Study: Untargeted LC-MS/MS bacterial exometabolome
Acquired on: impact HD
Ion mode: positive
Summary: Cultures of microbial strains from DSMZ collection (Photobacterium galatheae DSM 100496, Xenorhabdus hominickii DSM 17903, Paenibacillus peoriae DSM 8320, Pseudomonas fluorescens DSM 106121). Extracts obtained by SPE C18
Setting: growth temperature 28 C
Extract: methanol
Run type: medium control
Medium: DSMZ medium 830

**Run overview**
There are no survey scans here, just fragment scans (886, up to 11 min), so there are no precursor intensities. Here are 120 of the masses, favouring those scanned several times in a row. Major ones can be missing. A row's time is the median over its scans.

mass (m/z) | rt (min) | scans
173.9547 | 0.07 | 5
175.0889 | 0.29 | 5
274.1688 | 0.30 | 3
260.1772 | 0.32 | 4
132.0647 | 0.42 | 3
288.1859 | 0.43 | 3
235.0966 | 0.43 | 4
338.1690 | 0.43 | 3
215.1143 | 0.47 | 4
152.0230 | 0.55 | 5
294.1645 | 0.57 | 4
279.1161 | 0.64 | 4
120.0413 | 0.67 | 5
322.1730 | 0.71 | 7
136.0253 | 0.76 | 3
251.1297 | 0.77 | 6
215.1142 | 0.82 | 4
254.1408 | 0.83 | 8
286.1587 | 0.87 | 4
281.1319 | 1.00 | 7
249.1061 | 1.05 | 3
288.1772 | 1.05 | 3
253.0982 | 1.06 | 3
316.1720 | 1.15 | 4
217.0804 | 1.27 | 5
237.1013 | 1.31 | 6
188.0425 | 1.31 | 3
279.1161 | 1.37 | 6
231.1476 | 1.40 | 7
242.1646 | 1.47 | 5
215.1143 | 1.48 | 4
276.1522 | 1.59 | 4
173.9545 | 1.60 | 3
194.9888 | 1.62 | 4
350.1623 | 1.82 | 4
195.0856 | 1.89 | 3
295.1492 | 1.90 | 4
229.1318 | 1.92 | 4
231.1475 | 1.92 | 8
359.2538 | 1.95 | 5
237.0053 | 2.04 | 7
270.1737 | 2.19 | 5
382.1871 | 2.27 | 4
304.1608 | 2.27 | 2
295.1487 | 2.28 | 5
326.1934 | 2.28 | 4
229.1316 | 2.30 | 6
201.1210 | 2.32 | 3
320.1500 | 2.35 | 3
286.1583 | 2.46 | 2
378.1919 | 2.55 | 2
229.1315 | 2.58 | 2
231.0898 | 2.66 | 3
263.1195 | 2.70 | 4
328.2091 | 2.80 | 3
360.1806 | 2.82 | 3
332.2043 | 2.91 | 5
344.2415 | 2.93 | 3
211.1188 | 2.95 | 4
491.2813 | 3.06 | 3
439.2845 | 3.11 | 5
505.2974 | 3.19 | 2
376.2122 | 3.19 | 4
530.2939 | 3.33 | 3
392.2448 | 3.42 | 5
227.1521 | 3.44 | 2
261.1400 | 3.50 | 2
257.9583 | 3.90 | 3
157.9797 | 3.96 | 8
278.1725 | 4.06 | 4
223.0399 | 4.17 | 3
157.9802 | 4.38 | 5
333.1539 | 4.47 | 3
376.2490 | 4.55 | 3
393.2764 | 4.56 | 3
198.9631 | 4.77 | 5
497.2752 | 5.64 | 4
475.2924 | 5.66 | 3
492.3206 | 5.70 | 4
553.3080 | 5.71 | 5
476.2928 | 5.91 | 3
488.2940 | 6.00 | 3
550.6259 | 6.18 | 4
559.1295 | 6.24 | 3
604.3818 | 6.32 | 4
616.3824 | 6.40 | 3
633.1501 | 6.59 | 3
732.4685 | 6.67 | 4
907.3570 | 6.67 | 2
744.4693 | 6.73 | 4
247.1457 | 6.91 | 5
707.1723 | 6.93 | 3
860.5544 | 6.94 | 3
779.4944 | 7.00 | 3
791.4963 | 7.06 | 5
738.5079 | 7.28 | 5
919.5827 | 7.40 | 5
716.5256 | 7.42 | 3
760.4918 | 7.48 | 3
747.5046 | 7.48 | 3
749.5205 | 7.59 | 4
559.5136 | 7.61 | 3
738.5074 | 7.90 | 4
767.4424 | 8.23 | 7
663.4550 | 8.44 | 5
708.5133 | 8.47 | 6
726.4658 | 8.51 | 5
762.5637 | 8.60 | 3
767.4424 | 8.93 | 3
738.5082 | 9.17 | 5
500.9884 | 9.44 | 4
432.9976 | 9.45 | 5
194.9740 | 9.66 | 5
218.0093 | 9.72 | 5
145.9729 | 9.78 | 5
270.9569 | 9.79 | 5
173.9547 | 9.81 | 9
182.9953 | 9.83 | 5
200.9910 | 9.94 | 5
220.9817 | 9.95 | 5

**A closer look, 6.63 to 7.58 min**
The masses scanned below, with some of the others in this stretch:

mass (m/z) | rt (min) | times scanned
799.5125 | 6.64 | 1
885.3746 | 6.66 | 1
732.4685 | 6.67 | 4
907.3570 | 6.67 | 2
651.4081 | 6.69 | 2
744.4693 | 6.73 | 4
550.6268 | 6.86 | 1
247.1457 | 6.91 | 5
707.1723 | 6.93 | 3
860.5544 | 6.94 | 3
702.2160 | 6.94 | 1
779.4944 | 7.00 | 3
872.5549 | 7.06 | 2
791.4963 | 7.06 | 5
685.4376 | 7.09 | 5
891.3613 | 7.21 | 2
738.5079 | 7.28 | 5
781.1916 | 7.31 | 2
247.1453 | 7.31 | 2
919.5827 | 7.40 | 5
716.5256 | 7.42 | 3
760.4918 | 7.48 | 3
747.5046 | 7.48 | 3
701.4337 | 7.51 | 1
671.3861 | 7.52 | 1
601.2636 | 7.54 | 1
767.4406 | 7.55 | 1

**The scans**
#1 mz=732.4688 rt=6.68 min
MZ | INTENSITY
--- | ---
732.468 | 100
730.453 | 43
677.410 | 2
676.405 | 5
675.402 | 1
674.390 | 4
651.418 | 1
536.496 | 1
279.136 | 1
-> Neutral losses: C4H8 to 676.405. Candidate ion formulas, none certain: C41H66NO10+ 0.13. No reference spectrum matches.

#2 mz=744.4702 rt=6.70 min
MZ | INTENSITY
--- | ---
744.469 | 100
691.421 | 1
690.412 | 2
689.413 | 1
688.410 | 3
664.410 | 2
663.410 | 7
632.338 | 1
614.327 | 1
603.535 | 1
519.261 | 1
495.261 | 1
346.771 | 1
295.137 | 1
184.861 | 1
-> Candidate ion formulas, none certain: C42H66NO10+ 0.13. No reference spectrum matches.

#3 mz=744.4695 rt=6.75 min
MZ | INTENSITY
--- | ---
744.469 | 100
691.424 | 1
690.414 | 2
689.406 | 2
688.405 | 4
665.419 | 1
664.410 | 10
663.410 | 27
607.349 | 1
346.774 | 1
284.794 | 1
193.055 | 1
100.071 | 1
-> Neutral losses: C4H8 to 688.405. Candidate ion formulas, none certain: C40H67NNaO10+ 0.19. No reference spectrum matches.

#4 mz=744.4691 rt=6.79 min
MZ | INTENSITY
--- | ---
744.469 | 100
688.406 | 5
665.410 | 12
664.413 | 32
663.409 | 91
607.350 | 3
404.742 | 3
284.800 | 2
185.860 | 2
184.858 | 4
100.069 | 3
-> Candidate ion formulas, none certain: C42H66NO10+ 0.17. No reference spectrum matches.

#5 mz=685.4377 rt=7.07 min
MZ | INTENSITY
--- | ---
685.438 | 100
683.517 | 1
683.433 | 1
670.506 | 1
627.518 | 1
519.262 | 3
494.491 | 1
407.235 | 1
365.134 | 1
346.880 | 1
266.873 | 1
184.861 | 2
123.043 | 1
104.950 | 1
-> Tentative composition C42H63NaO4P+. Another ion of the same compound would help confirm this.

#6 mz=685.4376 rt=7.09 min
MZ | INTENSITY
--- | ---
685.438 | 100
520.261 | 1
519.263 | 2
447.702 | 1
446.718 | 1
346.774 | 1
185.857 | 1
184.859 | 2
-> Tentative composition C42H63NaO4P+. Another ion of the same compound would help confirm this.

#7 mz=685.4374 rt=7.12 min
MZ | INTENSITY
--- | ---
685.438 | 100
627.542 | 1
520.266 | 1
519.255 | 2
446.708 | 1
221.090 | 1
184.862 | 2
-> Tentative composition C42H63NaO4P+. Another ion of the same compound would help confirm this.

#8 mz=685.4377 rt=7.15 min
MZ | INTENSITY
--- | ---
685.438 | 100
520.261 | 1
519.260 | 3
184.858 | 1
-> Tentatively Tris(2,4-di-tert-butylphenyl)phosphate, CC(C)(C)c1ccc(OP(=O)(Oc2ccc(C(C)(C)C)cc2C(C)(C)C)Oc2ccc(C(C)(C)C)cc2C(C)(C)C)c(C(C)(C)C)c1 (C42H63O4P, [M+Na]+). Confidence 0.69. Class: Organic phosphoric acids and derivatives. Another ion of the same compound would help confirm this.
Peaks: m/z 685.438 precursor; m/z 519.260 C30H41NaO4P+

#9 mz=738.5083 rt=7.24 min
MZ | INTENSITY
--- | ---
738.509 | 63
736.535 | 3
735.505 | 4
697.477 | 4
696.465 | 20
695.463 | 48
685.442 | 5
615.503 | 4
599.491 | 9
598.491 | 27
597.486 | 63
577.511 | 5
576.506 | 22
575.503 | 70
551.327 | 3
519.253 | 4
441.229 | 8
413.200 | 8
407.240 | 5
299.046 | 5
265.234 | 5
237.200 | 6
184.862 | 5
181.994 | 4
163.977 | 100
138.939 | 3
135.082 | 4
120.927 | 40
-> Tentative composition C41H73NO8P+.

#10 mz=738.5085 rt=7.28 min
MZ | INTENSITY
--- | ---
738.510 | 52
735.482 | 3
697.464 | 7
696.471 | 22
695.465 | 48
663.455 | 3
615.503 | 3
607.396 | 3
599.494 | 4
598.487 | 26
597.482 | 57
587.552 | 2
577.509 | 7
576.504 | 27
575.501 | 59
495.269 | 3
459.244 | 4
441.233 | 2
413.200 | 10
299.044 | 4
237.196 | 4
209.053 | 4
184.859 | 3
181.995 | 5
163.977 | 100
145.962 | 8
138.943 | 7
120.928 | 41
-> Tentative composition C41H73NO8P+. Confidence 0.57.
Peaks: m/z 738.510 precursor; m/z 695.465 C39H68O8P+ (loss of C2H5N); m/z 575.501 C37H67O4+; m/z 138.943 CO6P+

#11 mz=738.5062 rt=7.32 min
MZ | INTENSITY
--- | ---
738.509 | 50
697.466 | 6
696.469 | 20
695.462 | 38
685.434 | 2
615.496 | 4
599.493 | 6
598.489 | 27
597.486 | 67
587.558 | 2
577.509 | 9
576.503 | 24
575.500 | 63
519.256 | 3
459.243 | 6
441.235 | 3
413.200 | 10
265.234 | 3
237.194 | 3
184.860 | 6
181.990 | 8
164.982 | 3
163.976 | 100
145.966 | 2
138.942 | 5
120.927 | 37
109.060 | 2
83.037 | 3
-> A weak lead: PE 34:2, C39H74NO8P, [M+Na]+. Another ion of the same compound would help confirm this. Confidence 0.67.
Peaks: m/z 738.509 precursor; m/z 695.462 C37H69NaO8P+ (loss of C2H5N); m/z 615.496 C37H68NaO5+; m/z 163.976 C3H3NO5P+; m/z 138.942 CO6P+

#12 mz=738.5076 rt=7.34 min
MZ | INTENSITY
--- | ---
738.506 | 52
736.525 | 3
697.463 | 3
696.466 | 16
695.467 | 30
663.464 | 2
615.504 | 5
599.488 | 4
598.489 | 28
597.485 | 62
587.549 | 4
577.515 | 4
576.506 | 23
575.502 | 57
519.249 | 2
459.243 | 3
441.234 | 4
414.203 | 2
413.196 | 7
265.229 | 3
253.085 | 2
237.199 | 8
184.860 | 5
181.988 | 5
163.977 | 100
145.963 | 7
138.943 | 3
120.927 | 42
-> Tentative composition C39H74NNaO8P+. Another ion of the same compound would help confirm this. Confidence 0.88.
Peaks: m/z 738.506 precursor; m/z 695.467 C37H69NaO8P+ (loss of C2H5N); m/z 145.963 C3HNO4P+

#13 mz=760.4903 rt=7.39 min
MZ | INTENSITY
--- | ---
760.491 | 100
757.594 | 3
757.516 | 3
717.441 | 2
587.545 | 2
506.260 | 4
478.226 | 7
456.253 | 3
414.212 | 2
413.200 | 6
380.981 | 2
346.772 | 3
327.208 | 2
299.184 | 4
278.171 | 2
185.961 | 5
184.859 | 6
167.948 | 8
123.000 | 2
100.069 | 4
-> Tentative composition C41H72NNaO8P+. This scan alone may not settle the call.

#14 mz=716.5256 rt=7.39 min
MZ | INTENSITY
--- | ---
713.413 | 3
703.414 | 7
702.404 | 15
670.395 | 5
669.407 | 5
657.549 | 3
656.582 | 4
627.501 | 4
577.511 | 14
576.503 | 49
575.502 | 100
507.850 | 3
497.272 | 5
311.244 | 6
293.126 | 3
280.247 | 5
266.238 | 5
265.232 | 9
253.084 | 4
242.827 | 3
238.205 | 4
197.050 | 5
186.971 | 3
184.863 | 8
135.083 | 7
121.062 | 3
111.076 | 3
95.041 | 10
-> PE 34:2, C39H74NO8P, [M+H]+; phosphatidylethanolamine by its class-specific fragments.
Peaks: m/z 575.502 C37H67O4+

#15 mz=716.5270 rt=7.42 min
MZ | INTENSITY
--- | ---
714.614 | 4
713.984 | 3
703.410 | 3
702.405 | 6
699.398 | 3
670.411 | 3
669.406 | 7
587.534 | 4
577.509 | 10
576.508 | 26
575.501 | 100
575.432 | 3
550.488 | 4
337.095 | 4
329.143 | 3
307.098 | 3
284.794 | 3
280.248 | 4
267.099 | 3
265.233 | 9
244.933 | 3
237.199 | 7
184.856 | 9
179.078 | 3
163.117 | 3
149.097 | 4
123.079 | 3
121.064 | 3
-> Level 3: PE 34:2 | C39H74NO8P | [M+H]+.
Peaks: m/z 575.501 C37H67O4+

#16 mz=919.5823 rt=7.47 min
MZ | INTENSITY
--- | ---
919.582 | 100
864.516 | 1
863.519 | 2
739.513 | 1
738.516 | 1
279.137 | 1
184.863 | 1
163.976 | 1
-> Neutral losses: C4H8 to 863.519, C6H12O6 to 739.513. No formula scored well. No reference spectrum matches.

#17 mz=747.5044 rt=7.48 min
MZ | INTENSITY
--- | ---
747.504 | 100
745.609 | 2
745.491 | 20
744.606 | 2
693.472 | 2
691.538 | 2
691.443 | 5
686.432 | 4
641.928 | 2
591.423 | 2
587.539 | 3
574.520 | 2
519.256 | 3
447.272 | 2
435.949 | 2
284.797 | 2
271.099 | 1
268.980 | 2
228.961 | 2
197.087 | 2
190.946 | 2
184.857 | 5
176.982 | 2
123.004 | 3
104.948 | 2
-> Neutral losses: 3 H2O to 693.472, C4H8 to 691.443. No formula scored well. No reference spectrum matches.

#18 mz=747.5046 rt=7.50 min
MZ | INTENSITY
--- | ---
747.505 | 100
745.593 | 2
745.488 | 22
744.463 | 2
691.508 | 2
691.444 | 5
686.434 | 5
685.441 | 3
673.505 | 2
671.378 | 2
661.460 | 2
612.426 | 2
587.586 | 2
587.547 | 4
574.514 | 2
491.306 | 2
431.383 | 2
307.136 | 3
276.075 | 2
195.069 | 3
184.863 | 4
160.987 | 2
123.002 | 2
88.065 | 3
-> Neutral losses: C4H8 to 691.444, C2H2O3 to 673.505. No formula scored well. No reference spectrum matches.

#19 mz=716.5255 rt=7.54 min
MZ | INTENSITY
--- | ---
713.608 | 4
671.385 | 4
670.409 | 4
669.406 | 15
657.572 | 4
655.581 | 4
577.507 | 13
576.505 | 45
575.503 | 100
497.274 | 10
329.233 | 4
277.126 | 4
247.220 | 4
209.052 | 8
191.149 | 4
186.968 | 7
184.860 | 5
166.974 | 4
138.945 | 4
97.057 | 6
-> Level 3: PE 34:2 | C39H74NO8P | [M+H]+.
Peaks: m/z 575.503 C37H67O4+; m/z 329.233 C18H33O5+; m/z 166.974 C3H4O6P+

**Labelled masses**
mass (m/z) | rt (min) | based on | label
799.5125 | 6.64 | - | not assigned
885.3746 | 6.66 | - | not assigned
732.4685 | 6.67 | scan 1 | not assigned
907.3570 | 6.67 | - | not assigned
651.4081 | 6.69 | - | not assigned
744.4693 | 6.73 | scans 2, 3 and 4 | not assigned
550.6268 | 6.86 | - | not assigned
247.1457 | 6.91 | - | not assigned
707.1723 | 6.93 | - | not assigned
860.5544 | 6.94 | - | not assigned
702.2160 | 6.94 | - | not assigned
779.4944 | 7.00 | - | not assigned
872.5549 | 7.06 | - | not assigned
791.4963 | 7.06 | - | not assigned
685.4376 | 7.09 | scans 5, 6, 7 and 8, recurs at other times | tentatively Tris(2,4-di-tert-butylphenyl)phosphate, C42H63O4P [M+Na]+, usually a lab contaminant (perhaps background, or a peak's tail)
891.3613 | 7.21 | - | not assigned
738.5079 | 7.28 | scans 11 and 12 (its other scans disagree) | tentatively PE 34:2, C39H74NO8P [M+Na]+
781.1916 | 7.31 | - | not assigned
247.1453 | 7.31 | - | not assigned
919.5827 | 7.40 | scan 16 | not assigned
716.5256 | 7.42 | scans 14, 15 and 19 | PE 34:2, C39H74NO8P [M+H]+
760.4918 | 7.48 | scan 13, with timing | tentatively C41H72NNaO8P+, though it may just be [M+2Na-H]+ of the molecule that gives 716.5256 (PE 34:2)
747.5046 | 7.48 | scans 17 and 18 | not assigned
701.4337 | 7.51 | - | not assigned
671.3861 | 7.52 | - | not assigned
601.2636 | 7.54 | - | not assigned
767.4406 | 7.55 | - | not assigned